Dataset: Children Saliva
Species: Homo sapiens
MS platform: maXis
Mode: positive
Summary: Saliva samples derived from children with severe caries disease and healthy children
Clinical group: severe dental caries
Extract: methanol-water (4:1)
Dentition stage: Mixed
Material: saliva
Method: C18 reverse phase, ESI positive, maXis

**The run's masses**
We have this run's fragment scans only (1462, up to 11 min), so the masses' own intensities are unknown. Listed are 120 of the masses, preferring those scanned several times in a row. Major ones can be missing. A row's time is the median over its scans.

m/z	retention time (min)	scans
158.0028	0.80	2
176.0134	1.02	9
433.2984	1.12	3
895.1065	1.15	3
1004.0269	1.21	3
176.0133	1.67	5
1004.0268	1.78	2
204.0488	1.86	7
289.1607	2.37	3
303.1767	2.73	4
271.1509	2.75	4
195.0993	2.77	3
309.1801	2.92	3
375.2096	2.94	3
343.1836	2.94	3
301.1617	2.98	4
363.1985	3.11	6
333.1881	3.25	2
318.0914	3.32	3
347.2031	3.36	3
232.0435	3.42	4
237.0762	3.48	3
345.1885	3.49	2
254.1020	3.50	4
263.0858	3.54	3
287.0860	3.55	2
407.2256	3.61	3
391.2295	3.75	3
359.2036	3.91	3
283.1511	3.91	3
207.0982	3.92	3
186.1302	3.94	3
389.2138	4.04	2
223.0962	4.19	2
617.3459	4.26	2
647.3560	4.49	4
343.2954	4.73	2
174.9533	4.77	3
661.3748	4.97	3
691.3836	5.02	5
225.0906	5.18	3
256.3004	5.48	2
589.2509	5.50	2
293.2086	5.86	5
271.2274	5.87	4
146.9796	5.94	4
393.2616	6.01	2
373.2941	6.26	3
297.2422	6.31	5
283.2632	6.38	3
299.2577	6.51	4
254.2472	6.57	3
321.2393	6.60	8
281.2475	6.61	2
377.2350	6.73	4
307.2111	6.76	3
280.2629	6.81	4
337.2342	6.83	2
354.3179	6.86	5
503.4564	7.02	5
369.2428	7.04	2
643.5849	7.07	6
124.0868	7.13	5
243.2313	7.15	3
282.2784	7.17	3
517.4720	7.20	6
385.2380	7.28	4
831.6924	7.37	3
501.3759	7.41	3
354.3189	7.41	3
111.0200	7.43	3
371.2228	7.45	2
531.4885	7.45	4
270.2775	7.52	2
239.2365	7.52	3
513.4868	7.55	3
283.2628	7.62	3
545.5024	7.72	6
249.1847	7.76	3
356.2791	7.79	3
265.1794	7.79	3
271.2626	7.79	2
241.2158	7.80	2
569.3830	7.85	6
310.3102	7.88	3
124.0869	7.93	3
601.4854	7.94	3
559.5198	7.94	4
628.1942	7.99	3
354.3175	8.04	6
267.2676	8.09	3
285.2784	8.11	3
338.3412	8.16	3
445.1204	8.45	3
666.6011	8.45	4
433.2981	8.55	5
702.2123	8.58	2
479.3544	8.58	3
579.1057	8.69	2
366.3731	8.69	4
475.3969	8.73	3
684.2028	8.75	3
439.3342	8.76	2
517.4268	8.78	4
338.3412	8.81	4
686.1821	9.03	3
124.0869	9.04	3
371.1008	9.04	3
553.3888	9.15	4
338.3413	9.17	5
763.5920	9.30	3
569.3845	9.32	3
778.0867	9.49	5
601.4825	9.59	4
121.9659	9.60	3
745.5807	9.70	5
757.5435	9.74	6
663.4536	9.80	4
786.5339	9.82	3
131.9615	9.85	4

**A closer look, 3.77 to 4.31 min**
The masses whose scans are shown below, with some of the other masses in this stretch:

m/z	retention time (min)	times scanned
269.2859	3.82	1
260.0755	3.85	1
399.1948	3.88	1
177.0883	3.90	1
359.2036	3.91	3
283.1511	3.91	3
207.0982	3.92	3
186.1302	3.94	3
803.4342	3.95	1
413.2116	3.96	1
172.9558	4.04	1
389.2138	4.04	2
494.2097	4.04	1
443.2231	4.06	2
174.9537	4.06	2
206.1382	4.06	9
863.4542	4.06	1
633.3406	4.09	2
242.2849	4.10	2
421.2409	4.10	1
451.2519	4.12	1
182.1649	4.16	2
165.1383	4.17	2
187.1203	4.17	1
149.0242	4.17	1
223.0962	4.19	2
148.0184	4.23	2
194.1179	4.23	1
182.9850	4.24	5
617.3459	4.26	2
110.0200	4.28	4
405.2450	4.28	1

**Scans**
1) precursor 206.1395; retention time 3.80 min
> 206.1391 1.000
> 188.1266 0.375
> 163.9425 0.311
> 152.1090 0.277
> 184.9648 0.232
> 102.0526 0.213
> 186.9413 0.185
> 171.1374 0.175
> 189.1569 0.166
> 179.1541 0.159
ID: Ion formula probably C9H20NO4+.

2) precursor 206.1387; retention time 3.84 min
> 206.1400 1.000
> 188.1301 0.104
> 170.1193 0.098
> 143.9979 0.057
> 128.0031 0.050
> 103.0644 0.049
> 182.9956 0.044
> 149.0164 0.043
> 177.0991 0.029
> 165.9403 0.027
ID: Ion formula probably C9H20NO4+.

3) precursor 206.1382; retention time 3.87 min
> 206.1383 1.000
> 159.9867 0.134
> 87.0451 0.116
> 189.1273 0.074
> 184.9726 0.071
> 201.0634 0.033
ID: Ion formula probably C9H20NO4+. This scan alone may not settle the call.

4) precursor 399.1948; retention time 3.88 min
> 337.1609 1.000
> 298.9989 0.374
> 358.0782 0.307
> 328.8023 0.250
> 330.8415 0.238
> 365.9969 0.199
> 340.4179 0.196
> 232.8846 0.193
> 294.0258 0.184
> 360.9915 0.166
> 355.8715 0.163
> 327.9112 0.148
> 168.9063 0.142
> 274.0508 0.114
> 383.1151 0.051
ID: Ion formula probably C22H27N2O5+. This scan alone may not settle the call. Much of the strong signal is not assigned to this ion.

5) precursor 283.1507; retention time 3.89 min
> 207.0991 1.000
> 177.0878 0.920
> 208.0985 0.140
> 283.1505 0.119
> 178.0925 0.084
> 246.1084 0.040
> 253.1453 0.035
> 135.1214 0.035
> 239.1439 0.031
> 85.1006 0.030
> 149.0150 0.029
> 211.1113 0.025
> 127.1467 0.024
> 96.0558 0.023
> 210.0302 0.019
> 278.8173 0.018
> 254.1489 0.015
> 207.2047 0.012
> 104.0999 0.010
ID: Ion formula probably C11H19N6O3+. May be an in-source fragment.
Peak assignments:
  283.1505 = C11H19N6O3+ (precursor)
  207.0991 = C8H11N6O+ (loss of C3H8O2)
  177.0878 = C7H9N6+ (loss of C4H10O3)

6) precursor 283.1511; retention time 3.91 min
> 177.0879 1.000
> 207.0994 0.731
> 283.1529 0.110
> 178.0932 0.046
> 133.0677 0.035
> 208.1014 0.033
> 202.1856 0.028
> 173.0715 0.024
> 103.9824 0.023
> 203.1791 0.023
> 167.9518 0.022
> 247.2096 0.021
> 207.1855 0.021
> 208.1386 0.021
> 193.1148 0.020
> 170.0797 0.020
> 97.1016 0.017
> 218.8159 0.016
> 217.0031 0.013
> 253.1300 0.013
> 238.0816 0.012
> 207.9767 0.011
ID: Ion formula probably C11H19N6O3+. May be an in-source fragment.
Peak assignments:
  283.1529 = C11H19N6O3+ (precursor)
  207.0994 = C8H11N6O+ (loss of C3H8O2)
  177.0879 = C7H9N6+ (loss of C4H10O3)

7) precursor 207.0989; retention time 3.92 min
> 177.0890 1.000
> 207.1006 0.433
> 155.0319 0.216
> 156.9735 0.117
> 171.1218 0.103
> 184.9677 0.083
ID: Ion formula probably C10H16NaO3+.
Peak assignments:
  207.1006 = C10H16NaO3+ (precursor)
  177.0890 = C9H14NaO2+ (loss of CH2O)

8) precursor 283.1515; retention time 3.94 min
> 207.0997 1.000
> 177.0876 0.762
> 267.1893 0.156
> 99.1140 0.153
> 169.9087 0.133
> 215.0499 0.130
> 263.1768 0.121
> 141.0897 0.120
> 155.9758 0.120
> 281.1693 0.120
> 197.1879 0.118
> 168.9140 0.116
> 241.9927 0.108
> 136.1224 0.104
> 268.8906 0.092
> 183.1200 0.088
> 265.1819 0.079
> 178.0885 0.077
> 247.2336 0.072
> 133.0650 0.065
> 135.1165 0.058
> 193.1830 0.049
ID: Ion formula probably C11H19N6O3+. May be an in-source fragment.
Peak assignments:
  207.0997 = C8H11N6O+ (loss of C3H8O2)
  177.0876 = C7H9N6+ (loss of C4H10O3)

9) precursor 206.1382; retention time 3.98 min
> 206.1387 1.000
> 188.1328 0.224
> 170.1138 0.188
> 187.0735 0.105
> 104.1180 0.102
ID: Ion formula probably C9H20NO4+.

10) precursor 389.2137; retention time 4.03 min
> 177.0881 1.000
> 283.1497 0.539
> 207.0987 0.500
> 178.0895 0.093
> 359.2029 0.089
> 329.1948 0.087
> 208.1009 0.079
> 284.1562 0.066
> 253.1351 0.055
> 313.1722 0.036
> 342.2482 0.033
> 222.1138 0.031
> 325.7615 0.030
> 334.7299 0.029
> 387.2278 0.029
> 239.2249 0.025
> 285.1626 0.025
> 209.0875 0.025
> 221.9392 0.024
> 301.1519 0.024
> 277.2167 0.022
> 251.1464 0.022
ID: Ion C15H29N6O6+, likely [M+H]+ of C15H28N6O6; structure open.
Ranked candidates for C15H28N6O6 [M+H]+:
  COCN(COC)c1nc(N(COC)COC)nc(N2COC(C)OC2)n1: 10%
  COCN(COC)c1nc(N(COC)COC)nc(N(COC)C(C)=O)n1 (in silico): 3%
  other: 87%
Peak assignments:
  359.2029 = C14H27N6O5+ (loss of CH2O)
  284.1562 = C8H22N5O6+ (loss of C7H7N)
  283.1497 = C11H19N6O3+ (loss of C4H10O3)

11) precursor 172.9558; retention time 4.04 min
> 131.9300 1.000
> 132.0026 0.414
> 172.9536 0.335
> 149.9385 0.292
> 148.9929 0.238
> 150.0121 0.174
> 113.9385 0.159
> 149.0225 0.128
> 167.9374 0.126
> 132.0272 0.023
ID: Reads as inorganic or metal-containing ion.

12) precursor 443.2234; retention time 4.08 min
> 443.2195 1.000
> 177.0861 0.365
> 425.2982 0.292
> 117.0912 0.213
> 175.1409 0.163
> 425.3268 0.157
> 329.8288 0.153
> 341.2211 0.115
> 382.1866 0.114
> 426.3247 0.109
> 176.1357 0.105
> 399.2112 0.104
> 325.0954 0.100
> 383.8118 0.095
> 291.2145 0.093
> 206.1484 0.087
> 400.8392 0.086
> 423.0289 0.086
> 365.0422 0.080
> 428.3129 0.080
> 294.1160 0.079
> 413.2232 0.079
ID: Composition C16H32N6NaO7+; not identified further. This scan alone may not settle the call.

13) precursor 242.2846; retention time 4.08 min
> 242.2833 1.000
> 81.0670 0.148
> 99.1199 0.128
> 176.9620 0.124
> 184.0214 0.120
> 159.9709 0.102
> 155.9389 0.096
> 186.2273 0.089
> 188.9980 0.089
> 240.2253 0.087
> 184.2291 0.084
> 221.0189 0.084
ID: Ion formula probably C16H36N+.

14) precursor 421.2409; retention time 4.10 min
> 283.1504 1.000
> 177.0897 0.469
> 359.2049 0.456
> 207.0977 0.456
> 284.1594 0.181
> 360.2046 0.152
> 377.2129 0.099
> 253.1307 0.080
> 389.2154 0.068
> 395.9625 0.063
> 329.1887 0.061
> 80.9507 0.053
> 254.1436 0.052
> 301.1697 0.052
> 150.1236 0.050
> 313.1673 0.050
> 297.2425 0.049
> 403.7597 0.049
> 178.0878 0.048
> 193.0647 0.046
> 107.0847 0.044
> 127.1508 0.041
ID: [M+H]+ of C16H32N6O7, probably COCOCN(COC)c1nc(N(COC)COC)nc(N(COC)COC)n1. Likely class: Organonitrogen compounds.
Ranked candidates for C16H32N6O7 [M+H]+:
  COCOCN(COC)c1nc(N(COC)COC)nc(N(COC)COC)n1: 71%
  other: 29%
Peak assignments:
  389.2154 = C15H29N6O6+ (loss of CH4O)
  377.2129 = C14H29N6O6+ (loss of C2H4O)
  301.1697 = C9H25N4O7+ (loss of C7H8N2)
  284.1594 = C13H22N3O4+ (loss of C3H11N3O3)
  283.1504 = C10H23N2O7+ (loss of C6H10N4)
  150.1236 = C5H16N3O2+
  107.0847 = C8H11+

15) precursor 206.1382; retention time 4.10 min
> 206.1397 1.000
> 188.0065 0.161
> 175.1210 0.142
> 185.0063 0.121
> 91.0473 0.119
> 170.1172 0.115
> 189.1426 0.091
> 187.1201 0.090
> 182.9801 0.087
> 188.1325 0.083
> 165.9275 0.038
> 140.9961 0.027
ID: Composition C9H20NO4+; not identified further. This scan alone may not settle the call.

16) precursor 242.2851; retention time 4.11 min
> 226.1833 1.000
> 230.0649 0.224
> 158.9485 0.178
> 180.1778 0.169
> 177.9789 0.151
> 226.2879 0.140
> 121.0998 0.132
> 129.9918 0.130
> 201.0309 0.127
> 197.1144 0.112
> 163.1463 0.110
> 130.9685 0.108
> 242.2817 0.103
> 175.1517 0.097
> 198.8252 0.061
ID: Ion formula probably C16H36N+. Much of the strong signal is not assigned to this ion.

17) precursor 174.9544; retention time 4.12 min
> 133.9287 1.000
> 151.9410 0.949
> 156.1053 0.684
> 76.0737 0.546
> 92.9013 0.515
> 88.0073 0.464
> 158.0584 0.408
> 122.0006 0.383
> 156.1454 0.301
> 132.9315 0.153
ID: Reads as inorganic or metal-containing ion. This scan alone may not settle the call.

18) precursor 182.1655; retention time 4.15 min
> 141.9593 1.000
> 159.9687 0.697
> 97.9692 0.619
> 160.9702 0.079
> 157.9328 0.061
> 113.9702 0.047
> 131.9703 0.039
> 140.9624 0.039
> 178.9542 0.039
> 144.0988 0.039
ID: Ion formula probably C10H20N3+. Another ion of the same compound would help confirm this. Much of the strong signal is not assigned to this ion.

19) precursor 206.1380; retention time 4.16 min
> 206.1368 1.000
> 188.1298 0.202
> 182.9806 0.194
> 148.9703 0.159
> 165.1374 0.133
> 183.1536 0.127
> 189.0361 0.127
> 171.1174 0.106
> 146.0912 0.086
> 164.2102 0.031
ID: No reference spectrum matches. No formula scored well. Small ions: 146.0912 C5H12N3O2+.

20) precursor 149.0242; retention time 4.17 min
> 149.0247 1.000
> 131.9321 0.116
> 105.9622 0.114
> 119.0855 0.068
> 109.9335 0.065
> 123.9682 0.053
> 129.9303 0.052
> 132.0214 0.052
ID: Ion formula probably C8H5O3+. May be an in-source fragment.

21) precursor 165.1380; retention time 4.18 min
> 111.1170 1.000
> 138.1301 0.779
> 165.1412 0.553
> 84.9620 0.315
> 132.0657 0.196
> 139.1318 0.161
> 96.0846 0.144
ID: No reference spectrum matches. No formula scored well. Small ions: 111.1170 C8H15+.

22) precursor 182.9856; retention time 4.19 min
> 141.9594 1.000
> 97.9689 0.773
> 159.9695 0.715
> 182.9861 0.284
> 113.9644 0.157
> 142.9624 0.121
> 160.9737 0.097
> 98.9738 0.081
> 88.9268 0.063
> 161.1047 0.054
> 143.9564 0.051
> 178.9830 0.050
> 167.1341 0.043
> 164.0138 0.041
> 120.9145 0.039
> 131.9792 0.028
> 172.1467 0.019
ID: Reads as inorganic or metal-containing ion.

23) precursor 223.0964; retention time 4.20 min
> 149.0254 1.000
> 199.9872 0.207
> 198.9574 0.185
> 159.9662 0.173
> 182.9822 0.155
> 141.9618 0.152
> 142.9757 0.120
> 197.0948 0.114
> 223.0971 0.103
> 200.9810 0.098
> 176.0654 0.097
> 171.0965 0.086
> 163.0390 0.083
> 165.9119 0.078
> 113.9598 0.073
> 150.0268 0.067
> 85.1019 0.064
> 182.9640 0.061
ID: Ion C12H15O4+, likely [M+H]+ of C12H14O4; structure open. Much of the strong signal is not assigned to this ion.

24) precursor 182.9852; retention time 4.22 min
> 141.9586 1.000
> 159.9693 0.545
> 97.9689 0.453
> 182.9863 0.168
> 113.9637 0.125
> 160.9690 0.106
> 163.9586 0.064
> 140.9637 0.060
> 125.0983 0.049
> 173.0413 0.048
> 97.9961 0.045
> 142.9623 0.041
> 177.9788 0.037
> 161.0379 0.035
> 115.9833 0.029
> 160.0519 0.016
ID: Reads as inorganic or metal-containing ion.

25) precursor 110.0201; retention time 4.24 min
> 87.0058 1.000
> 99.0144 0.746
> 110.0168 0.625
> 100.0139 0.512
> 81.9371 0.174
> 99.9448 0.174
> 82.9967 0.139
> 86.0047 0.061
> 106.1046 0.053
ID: Reads as inorganic or metal-containing ion. This scan alone may not settle the call.

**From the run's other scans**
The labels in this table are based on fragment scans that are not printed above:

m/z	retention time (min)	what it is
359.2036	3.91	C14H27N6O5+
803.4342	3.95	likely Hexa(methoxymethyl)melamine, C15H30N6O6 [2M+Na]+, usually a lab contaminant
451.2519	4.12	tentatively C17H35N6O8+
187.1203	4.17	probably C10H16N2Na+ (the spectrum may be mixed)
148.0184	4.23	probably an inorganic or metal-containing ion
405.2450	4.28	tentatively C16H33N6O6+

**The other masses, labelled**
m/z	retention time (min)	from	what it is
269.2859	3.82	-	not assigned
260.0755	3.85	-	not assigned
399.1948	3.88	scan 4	tentatively C22H27N2O5+ (the spectrum may be mixed)
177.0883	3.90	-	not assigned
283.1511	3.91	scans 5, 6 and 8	tentatively C11H19N6O3+
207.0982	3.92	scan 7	tentatively C10H16NaO3+
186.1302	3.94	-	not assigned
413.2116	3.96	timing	probably [M+Na]+ of the molecule that gives 803.4342 (likely Hexa(methoxymethyl)melamine), usually a lab contaminant
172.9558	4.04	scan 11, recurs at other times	probably an inorganic or metal-containing ion (perhaps background, or a peak's tail)
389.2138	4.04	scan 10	probably C15H28N6O6 [M+H]+
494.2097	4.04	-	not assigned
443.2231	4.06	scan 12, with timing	probably [M+Na]+ of the molecule that gives 421.2409 (likely COCOCN(COC)c1nc(N(COC)COC)nc(N(COC)COC)n1), usually a lab contaminant
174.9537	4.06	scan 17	probably an inorganic or metal-containing ion
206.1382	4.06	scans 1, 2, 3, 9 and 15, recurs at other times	tentatively C9H20NO4+ (perhaps background, or a peak's tail)
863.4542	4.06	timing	probably [2M+Na]+ of the molecule that gives 421.2409 (likely COCOCN(COC)c1nc(N(COC)COC)nc(N(COC)COC)n1), usually a lab contaminant
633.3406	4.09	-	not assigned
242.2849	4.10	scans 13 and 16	tentatively C16H36N+
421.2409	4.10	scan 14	likely COCOCN(COC)c1nc(N(COC)COC)nc(N(COC)COC)n1, C16H32N6O7 [M+H]+, usually a lab contaminant
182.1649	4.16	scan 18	tentatively C10H20N3+ (the spectrum may be mixed)
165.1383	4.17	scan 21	not assigned
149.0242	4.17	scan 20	tentatively C8H5O3+
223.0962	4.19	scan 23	probably C12H14O4 [M+H]+ (the spectrum may be mixed)
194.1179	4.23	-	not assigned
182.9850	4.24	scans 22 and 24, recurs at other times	probably an inorganic or metal-containing ion (perhaps background, or a peak's tail)
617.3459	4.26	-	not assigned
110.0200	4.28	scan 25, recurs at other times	probably an inorganic or metal-containing ion (perhaps background, or a peak's tail)

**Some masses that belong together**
- At 3.95 min, 2 masses probably come from one molecule, likely Hexa(methoxymethyl)melamine (C15H30N6O6), usually a lab contaminant: 803.4342 [2M+Na]+ and 413.2116 [M+Na]+.
- At 4.10 min, 3 masses probably come from one molecule, likely COCOCN(COC)c1nc(N(COC)COC)nc(N(COC)COC)n1 (C16H32N6O7), usually a lab contaminant: 421.2409 [M+H]+, 443.2231 [M+Na]+ and 863.4542 [2M+Na]+.